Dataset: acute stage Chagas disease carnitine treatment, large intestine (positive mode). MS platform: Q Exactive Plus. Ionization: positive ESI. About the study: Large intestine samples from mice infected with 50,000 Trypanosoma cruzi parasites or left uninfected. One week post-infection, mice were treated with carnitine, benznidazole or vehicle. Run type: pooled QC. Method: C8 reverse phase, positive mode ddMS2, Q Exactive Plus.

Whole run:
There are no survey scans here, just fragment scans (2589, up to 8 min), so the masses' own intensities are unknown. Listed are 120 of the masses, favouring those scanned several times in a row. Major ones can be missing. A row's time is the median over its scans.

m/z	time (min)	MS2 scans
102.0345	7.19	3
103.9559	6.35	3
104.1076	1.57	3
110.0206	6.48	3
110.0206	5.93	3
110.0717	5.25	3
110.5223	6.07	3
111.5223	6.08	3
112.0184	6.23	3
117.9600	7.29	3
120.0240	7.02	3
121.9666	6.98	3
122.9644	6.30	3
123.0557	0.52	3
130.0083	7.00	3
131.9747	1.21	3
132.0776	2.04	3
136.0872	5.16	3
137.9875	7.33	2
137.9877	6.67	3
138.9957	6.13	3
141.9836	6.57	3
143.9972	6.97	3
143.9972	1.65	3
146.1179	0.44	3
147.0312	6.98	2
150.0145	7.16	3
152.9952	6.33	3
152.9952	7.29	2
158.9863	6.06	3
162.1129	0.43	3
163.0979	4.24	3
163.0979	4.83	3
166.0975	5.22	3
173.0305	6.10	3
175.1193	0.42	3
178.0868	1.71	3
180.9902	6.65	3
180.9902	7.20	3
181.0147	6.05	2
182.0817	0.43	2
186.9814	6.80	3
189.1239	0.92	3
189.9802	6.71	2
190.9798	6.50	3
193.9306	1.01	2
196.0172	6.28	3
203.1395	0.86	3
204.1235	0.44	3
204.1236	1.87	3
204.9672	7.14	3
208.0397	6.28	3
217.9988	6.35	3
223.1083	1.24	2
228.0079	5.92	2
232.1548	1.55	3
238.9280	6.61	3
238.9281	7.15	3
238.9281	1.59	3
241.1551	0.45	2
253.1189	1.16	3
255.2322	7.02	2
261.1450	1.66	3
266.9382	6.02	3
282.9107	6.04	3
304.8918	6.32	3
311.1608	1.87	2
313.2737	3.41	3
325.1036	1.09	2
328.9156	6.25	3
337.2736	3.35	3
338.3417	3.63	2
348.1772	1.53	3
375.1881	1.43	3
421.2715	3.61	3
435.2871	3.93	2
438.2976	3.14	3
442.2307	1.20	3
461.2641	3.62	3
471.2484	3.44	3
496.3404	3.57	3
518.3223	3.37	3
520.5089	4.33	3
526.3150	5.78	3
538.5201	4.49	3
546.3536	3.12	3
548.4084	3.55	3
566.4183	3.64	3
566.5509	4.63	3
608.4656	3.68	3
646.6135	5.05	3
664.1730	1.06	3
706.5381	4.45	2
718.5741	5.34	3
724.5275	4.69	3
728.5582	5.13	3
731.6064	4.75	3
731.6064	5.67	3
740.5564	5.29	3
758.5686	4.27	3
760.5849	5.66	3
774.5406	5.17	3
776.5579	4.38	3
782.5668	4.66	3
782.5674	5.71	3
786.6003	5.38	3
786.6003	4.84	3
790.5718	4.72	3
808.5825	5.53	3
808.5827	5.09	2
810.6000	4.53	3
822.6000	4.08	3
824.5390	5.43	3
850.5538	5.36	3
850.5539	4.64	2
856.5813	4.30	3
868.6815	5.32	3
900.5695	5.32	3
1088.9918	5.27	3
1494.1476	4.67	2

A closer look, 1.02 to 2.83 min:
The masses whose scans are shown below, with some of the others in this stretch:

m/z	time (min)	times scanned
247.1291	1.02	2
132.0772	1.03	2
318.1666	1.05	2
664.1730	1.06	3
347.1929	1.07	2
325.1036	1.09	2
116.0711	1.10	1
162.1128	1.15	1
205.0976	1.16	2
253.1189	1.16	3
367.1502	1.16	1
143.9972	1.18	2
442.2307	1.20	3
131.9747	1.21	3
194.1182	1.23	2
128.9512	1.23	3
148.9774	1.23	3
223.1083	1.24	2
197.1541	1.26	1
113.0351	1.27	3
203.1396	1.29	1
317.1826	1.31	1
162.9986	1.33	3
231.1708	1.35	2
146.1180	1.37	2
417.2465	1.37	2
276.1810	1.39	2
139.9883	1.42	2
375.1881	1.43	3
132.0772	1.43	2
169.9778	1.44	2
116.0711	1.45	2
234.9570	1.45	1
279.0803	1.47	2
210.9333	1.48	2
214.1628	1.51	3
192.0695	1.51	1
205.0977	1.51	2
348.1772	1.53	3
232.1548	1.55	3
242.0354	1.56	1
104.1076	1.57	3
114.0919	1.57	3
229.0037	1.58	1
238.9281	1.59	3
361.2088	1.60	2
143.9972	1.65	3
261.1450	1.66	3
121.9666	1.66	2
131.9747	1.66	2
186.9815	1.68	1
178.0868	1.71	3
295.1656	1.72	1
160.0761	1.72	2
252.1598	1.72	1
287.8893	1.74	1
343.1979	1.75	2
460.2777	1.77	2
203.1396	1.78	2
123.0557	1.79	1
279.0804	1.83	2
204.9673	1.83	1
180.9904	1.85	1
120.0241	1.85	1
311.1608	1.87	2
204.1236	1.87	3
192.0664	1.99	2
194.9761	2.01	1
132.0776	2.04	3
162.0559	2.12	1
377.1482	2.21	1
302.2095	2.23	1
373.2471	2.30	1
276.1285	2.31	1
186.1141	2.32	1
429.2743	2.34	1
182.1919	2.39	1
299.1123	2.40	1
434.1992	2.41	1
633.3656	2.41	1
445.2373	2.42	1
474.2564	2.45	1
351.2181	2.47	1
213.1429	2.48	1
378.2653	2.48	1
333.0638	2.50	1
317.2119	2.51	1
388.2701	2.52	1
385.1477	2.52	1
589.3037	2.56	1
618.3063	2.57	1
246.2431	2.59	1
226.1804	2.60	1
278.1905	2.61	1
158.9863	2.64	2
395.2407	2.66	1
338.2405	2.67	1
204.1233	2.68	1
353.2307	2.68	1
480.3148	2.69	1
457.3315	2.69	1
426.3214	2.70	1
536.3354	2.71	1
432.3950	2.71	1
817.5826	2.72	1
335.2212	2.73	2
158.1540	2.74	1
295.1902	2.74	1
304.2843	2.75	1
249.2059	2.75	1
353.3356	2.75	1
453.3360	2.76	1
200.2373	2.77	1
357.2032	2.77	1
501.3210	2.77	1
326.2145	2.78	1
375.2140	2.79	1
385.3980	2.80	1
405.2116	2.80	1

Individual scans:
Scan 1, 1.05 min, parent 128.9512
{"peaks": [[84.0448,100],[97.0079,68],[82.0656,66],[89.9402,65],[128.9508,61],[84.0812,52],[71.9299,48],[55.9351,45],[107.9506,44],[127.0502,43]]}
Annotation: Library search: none. No formula scored well.

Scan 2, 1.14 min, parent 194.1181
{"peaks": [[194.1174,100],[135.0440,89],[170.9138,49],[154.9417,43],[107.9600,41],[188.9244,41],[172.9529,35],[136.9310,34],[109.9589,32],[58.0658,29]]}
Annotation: Likely formula C11H15NO2 ([M+H]+, ion C11H16NO2+). Much of the strong signal is not assigned to this ion.

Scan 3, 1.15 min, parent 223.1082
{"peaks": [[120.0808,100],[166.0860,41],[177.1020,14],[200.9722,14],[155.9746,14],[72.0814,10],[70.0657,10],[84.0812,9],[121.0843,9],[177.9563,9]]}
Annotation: [M+H]+ of C11H14N2O3; probably Glycyl-phenylalanine, NCC(=O)NC(Cc1ccccc1)C(=O)O or a near isomer. Class: Carboxylic acids and derivatives.

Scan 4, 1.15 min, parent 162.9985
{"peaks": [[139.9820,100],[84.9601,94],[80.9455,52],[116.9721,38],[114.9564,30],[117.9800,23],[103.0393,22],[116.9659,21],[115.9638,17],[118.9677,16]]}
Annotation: Likely inorganic or metal-containing ion.

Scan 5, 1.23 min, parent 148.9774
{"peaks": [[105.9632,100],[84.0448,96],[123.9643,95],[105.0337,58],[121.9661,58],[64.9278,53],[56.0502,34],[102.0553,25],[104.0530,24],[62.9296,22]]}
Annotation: Likely inorganic or metal-containing ion. This scan alone may not settle the call.

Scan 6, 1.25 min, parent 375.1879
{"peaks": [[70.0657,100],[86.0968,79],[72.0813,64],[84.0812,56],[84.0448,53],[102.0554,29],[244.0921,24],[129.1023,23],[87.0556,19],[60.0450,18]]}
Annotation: Likely formula C15H26N4O7 ([M+H]+, ion C15H27N4O7+).
Ranked candidates for C15H26N4O7 [M+H]+: Gln-Asp-Ile, CCC(C)C(NC(=O)C(CC(=O)O)NC(=O)C(N)CCC(N)=O)C(=O)O, p=0.07; Asn-Glu-Ile, CCC(C)C(NC(=O)C(CCC(=O)O)NC(=O)C(N)CC(N)=O)C(=O)O, p=0.03; other, p=0.90

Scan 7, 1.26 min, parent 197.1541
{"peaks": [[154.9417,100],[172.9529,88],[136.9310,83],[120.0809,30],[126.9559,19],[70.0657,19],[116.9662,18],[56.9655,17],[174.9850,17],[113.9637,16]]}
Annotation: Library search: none. No formula scored well.

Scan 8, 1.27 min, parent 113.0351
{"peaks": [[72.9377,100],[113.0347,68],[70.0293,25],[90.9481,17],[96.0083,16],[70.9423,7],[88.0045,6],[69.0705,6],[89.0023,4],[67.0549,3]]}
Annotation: The ion is C4H5N2O2+. This scan alone may not settle the call. Much of the strong signal is not assigned to this ion.

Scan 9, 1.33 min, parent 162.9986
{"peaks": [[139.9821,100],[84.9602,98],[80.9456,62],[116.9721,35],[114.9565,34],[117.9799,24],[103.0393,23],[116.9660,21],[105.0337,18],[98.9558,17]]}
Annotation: Likely inorganic or metal-containing ion.

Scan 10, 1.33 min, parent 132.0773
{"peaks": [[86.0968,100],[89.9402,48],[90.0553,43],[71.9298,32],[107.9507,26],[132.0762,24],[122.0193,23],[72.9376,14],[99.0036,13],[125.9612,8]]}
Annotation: The ion is C4H10N3O2+. Much of the strong signal is not assigned to this ion.

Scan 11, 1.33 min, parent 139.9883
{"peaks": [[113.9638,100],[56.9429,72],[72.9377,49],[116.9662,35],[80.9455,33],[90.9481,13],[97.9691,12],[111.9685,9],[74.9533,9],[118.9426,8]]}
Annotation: Likely inorganic or metal-containing ion.

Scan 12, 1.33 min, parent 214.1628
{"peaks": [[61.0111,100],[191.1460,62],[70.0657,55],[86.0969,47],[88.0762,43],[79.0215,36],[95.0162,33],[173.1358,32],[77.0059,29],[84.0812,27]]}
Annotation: Ion formula probably C12H24NS+. The call may need more than this one scan.

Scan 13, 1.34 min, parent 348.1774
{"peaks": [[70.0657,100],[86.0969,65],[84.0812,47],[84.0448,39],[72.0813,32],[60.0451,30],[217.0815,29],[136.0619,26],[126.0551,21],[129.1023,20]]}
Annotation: Likely formula C14H25N3O7 ([M+H]+, ion C14H26N3O7+).
Ranked candidates for C14H25N3O7 [M+H]+: Thr-Asp-Leu, CC(C)CC(NC(=O)C(CC(=O)O)NC(=O)C(N)C(C)O)C(=O)O, p=0.08; Thr-Asp-Ile, CCC(C)C(NC(=O)C(CC(=O)O)NC(=O)C(N)C(C)O)C(=O)O, p=0.05; Ser-Glu-Leu, CC(C)CC(NC(=O)C(CCC(=O)O)NC(=O)C(N)CO)C(=O)O, p=0.05; other, p=0.82

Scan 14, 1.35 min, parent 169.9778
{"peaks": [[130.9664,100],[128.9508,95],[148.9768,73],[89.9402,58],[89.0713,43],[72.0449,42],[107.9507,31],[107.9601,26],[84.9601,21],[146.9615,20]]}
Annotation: Likely inorganic or metal-containing ion.

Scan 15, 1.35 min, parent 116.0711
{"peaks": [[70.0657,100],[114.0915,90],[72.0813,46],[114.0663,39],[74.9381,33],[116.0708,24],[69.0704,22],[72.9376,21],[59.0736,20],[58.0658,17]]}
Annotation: Likely formula C5H9NO2 ([M+H]+, ion C5H10NO2+).

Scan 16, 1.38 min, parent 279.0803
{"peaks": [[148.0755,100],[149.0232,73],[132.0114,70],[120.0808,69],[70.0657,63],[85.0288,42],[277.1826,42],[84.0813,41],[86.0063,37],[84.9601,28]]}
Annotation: [M+H]+ of C13H14N2O3S; best candidate, uncertain: O=C(O)C1CSC(Cc2c[nH]c3ccc(O)cc23)N1. This scan alone may not settle the call.
Ranked candidates for C13H14N2O3S [M+H]+: O=C(O)C1CSC(Cc2c[nH]c3ccc(O)cc23)N1, p=0.64; other, p=0.36

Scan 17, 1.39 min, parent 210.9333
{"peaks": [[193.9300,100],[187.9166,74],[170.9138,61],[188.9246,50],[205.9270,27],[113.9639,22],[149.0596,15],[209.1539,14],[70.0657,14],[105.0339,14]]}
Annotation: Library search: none. No formula scored well.

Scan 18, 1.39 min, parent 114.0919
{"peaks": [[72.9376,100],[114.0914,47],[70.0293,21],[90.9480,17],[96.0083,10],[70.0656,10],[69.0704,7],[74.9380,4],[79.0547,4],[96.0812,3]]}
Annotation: Likely formula C6H11NO ([M+H]+, ion C6H12NO+).

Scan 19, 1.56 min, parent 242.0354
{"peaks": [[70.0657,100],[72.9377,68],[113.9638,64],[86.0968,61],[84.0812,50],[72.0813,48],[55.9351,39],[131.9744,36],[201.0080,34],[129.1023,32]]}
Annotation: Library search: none. No formula scored well. Fragments with one fitting formula: 72.0813 C4H10N+, 70.0657 C4H8N+. Commonly read as 70.0657 (proline immonium), though other structures fit.

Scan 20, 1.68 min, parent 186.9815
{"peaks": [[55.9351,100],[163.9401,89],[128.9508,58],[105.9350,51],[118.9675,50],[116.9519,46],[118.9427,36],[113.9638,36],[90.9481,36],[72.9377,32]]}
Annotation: Likely inorganic or metal-containing ion.

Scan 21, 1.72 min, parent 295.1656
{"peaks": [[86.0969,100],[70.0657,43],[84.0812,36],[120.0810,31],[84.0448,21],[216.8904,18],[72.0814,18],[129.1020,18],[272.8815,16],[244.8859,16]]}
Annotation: Likely formula C15H22N2O4 ([M+H]+, ion C15H23N2O4+).
Ranked candidates for C15H22N2O4 [M+H]+: H-Leu-Tyr-OH, CC(C)CC(N)C(=O)NC(Cc1ccc(O)cc1)C(=O)O, p=0.15; other, p=0.85

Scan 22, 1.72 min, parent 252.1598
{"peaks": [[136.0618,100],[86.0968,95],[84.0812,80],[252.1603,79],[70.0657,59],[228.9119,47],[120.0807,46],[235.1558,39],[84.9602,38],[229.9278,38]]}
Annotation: Ion formula probably C14H22NO3+.

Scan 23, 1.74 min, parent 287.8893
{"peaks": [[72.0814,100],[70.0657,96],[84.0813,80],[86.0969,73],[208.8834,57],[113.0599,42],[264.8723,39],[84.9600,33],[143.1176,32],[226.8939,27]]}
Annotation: Likely inorganic or metal-containing ion. This scan alone may not settle the call.

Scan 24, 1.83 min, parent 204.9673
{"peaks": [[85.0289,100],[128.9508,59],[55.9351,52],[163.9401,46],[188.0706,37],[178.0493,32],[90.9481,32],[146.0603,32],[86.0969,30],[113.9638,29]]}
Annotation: Likely inorganic or metal-containing ion. This scan alone may not settle the call.

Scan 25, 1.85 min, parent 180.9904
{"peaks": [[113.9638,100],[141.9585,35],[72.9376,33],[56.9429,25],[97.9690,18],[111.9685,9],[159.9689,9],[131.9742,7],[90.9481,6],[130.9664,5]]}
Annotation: Likely inorganic or metal-containing ion.

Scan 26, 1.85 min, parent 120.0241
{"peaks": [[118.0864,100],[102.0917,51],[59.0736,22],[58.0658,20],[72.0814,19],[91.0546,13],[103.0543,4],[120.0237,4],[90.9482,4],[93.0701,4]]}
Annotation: Likely inorganic or metal-containing ion. This scan alone may not settle the call.

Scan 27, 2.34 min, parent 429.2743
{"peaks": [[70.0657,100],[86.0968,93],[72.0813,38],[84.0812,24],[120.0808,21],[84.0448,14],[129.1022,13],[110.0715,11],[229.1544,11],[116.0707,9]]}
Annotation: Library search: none. Ranked ion formulas (unconfirmed): C25H37N2O4+ 0.44. Fragments with one fitting formula: 120.0808 C8H10N+, 86.0968 C5H12N+, 84.0812 C5H10N+, 72.0813 C4H10N+, 70.0657 C4H8N+. Commonly read as 120.0808 (phenylalanine immonium), 84.0812 (lysine or pipecolate immonium), 70.0657 (proline immonium), though other structures fit.

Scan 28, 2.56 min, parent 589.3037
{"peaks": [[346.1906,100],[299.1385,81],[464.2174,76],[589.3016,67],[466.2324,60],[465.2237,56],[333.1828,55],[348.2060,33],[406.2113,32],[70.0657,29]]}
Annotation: Likely formula C33H40N4O6 ([M+H]+, ion C33H41N4O6+). Class: Tetrapyrroles and derivatives.

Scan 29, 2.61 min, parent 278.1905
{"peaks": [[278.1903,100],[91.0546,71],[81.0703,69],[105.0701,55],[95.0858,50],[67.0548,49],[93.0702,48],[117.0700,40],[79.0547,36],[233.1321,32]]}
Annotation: The ion is C20H24N+.

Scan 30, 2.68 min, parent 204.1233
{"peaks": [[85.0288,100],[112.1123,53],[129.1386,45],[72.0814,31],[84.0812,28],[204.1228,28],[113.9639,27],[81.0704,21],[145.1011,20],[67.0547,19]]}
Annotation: Ion formula probably C9H18NO4+.

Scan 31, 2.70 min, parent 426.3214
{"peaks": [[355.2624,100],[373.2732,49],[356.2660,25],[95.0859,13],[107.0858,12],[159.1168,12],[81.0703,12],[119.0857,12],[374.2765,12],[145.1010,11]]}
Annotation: C24H40O5, seen as [M+NH4]+. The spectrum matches cholic acid, CC(CCC(=O)O)C1CCC2C3C(O)CC4CC(O)CCC4(C)C3CC(O)C12C (MSI level 2).

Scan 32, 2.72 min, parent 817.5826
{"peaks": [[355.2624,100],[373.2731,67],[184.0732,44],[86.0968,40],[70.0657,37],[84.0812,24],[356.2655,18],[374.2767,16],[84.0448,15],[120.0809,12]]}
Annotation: Appears at about the same time as scan 31, and together they fit one molecule, C24H40O5, as [M+NH4]+ there and [2M+H]+ here. Going by this scan only: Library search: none. No formula scored well. Fragments with one fitting formula: 120.0809 C8H10N+, 86.0968 C5H12N+, 84.0812 C5H10N+, 84.0448 C4H6NO+, 70.0657 C4H8N+. Commonly read as 84.0812 (lysine or pipecolate immonium), 70.0657 (proline immonium), though other structures fit.

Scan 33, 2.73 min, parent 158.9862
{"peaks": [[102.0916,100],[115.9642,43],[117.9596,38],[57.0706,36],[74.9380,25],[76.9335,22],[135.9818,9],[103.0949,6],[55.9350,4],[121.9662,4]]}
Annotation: Likely inorganic or metal-containing ion. This scan alone may not settle the call.

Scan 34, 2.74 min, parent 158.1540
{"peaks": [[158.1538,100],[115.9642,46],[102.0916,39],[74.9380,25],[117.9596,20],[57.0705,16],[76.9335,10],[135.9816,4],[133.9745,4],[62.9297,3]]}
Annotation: The ion is C9H20NO+. This scan alone may not settle the call.

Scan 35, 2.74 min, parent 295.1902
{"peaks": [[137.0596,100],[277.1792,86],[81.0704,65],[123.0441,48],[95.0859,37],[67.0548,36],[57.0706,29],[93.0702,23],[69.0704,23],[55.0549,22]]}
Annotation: The ion is C17H27O4+.

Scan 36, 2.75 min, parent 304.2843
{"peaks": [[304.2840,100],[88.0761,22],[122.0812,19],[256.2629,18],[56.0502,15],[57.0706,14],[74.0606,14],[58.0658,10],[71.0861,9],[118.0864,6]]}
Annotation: [M+H]+ of C17H37NO3; a weak lead is N,N-bis(2-hydroxyethyl)tridecan-1-amine oxide, CCCCCCCCCCCCC[N+]([O-])(CCO)CCO or something close to it.

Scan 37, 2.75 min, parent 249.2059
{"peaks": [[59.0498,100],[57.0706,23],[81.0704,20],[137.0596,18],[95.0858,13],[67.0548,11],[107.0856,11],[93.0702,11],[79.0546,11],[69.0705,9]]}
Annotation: Likely formula C13H28O4 ([M+H]+, ion C13H29O4+). Class: Organooxygen compounds.
Ranked candidates for C13H28O4 [M+H]+: 2-[2-(2-butoxypropoxy)propoxy]propan-1-ol, CCCCOC(C)COC(C)COC(C)CO, p=0.06; 3-[3-(3-butoxypropoxy)propoxy]propan-1-ol, CCCCOCCCOCCCOCCCO, p=0.06; other, p=0.88

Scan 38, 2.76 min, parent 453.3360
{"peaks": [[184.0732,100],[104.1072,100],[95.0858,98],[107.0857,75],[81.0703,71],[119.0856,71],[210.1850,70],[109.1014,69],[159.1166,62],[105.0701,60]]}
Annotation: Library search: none. No formula scored well. Fragments with one fitting formula: 119.0856 C9H11+, 107.0857 C8H11+, 104.1072 C5H14NO+, 95.0858 C7H11+, 81.0703 C6H9+. Commonly read as 104.1072 (choline), though other structures fit.

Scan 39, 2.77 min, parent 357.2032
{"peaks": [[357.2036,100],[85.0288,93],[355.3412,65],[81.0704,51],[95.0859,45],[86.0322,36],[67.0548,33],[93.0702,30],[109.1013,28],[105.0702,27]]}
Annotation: Ion formula probably C20H30NaO4+.

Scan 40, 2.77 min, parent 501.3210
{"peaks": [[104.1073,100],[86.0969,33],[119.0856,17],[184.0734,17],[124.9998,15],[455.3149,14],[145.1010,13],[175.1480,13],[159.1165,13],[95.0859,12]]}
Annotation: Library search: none. No formula scored well. Mass differences fit CH2O2 to 455.3149. Fragments with one fitting formula: 159.1165 C12H15+, 145.1010 C11H13+, 119.0856 C9H11+, 104.1073 C5H14NO+, 86.0969 C5H12N+. Commonly read as 104.1073 (choline), though other structures fit.

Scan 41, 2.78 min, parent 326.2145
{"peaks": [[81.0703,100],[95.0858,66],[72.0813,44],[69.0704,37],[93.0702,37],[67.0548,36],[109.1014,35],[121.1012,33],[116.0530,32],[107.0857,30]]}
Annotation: Likely formula C18H31NO2S ([M+H]+, ion C18H32NO2S+).
Ranked candidates for C18H31NO2S [M+H]+: CC(C)=CCCC(C)=CCCC(C)=CCNC(CS)C(=O)O, p=0.35; S-farnesylcysteine, CC(C)=CCCC(C)=CCCC(C)=CCSCC(N)C(=O)O, p=0.22; CC=C(C)CC(C=C(C)CCC=C(C)C)NC(CS)C(=O)O, p=0.04; other, p=0.39

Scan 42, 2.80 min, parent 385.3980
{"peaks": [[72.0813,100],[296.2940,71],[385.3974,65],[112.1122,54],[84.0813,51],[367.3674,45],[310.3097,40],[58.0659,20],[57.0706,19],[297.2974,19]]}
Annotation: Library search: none. No formula scored well. Fragments with one fitting formula: 112.1122 C7H14N+, 84.0813 C5H10N+, 72.0813 C4H10N+, 58.0659 C3H8N+, 57.0706 C4H9+. Commonly read as 84.0813 (lysine or pipecolate immonium), though other structures fit.

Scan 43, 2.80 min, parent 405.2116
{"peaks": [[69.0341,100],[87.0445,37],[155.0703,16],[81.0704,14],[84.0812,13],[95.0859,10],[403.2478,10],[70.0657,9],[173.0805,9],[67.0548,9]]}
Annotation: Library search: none. No formula scored well. Fragments with one fitting formula: 95.0859 C7H11+, 87.0445 C4H7O2+, 84.0812 C5H10N+, 81.0704 C6H9+, 69.0341 C4H5O+.

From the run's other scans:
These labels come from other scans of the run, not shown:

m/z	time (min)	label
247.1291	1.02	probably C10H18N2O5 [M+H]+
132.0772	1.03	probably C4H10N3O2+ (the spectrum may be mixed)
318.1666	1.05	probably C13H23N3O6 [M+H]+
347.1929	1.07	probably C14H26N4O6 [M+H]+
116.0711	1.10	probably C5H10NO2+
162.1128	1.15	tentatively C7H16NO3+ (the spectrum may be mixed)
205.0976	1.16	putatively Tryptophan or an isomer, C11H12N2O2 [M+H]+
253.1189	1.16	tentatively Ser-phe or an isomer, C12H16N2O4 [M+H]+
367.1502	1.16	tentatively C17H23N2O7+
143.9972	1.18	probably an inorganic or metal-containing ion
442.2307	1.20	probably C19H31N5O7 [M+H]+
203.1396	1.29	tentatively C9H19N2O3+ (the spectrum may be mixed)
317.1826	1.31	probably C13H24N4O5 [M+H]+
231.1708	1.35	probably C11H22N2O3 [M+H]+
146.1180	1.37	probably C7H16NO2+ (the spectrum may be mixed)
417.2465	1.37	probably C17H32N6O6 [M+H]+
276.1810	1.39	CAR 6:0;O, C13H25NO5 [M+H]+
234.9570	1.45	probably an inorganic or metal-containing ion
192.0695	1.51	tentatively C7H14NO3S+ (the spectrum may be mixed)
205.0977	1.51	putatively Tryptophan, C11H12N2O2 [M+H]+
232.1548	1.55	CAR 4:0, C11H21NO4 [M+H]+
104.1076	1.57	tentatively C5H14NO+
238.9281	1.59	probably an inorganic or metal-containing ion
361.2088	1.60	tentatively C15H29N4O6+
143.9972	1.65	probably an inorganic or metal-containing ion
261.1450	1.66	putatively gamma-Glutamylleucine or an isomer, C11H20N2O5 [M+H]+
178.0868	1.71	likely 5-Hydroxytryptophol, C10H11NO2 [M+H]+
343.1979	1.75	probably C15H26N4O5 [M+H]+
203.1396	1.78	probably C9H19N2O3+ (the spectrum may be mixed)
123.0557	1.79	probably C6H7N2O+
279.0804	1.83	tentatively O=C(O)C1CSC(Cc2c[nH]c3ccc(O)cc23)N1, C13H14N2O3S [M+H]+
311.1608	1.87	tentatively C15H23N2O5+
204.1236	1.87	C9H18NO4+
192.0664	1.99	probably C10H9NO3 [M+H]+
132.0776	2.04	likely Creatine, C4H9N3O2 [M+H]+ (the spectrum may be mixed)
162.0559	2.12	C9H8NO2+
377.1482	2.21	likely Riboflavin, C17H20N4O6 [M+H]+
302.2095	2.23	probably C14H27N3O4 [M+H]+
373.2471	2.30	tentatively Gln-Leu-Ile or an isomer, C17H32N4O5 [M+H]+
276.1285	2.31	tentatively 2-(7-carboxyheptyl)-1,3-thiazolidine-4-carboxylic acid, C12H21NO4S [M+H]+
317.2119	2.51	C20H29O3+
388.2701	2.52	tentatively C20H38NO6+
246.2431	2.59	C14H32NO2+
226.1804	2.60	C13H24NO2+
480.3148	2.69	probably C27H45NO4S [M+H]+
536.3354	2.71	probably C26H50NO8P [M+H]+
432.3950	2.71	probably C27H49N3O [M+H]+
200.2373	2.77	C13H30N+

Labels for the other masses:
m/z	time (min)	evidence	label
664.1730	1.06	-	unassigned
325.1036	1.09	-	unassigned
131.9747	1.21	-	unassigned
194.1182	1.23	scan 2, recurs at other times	probably C11H15NO2 [M+H]+ (the spectrum may be mixed) (perhaps background, or a peak's tail)
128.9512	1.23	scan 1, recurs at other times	unassigned (perhaps background, or a peak's tail)
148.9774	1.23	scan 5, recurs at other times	probably an inorganic or metal-containing ion (perhaps background, or a peak's tail)
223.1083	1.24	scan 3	likely Glycyl-phenylalanine or an isomer, C11H14N2O3 [M+H]+
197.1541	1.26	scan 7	unassigned
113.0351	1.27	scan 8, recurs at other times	probably C4H5N2O2+ (the spectrum may be mixed) (perhaps background, or a peak's tail)
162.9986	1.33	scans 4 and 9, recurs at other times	probably an inorganic or metal-containing ion (perhaps background, or a peak's tail)
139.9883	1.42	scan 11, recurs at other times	probably an inorganic or metal-containing ion (perhaps background, or a peak's tail)
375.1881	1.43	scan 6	probably C15H26N4O7 [M+H]+
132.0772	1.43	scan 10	probably C4H10N3O2+ (the spectrum may be mixed)
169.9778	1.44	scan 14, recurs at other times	probably an inorganic or metal-containing ion (perhaps background, or a peak's tail)
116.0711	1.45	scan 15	probably C5H9NO2 [M+H]+
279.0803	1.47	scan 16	tentatively O=C(O)C1CSC(Cc2c[nH]c3ccc(O)cc23)N1, C13H14N2O3S [M+H]+
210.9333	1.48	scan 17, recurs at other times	unassigned (perhaps background, or a peak's tail)
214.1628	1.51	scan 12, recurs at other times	tentatively C12H24NS+ (perhaps background, or a peak's tail)
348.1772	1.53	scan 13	probably C14H25N3O7 [M+H]+
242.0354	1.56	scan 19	unassigned
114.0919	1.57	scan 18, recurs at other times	probably C6H11NO [M+H]+ (perhaps background, or a peak's tail)
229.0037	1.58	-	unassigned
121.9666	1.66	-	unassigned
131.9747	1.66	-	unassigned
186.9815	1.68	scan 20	probably an inorganic or metal-containing ion
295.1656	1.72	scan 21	probably C15H22N2O4 [M+H]+
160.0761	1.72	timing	probably [M+H-H2O]+ of the molecule that gives 178.0868 (likely 5-Hydroxytryptophol)
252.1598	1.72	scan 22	tentatively C14H22NO3+
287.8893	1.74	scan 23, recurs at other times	probably an inorganic or metal-containing ion (perhaps background, or a peak's tail)
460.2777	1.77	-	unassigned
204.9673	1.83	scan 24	probably an inorganic or metal-containing ion
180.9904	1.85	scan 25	probably an inorganic or metal-containing ion
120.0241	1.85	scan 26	probably an inorganic or metal-containing ion
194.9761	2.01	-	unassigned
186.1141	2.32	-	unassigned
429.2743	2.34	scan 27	unassigned
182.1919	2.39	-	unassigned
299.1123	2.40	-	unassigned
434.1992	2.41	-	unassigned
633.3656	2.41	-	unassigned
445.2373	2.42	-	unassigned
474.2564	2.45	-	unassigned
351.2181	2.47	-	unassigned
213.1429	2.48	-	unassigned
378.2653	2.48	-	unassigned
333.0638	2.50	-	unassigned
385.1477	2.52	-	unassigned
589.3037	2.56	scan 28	probably C33H40N4O6 [M+H]+
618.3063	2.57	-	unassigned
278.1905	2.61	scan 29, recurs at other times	C20H24N+ (perhaps background, or a peak's tail)
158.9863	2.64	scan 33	probably an inorganic or metal-containing ion
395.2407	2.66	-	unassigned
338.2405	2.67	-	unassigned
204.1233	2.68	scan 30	tentatively C9H18NO4+
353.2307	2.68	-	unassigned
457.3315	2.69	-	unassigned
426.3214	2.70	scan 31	putatively cholic acid, C24H40O5 [M+NH4]+
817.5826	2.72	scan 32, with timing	probably [2M+H]+ of the molecule that gives 426.3214 (putatively cholic acid)
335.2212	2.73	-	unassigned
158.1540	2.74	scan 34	probably C9H20NO+
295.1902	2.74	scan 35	C17H27O4+
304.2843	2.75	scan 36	tentatively N,N-bis(2-hydroxyethyl)tridecan-1-amine oxide or an isomer, C17H37NO3 [M+H]+, usually a lab contaminant
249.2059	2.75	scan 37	probably C13H28O4 [M+H]+
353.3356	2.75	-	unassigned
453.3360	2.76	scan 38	unassigned
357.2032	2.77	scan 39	tentatively C20H30NaO4+
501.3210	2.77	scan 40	unassigned
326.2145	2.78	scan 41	probably C18H31NO2S [M+H]+
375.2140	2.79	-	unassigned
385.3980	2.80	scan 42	unassigned
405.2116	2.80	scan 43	unassigned

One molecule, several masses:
- At 1.71 min, 2 masses probably come from one molecule, likely 5-Hydroxytryptophol (C10H11NO2): 178.0868 [M+H]+ and 160.0761 [M+H-H2O]+.
- At 2.70 min, 2 masses probably come from one molecule, putatively cholic acid (C24H40O5): 426.3214 [M+NH4]+ and 817.5826 [2M+H]+.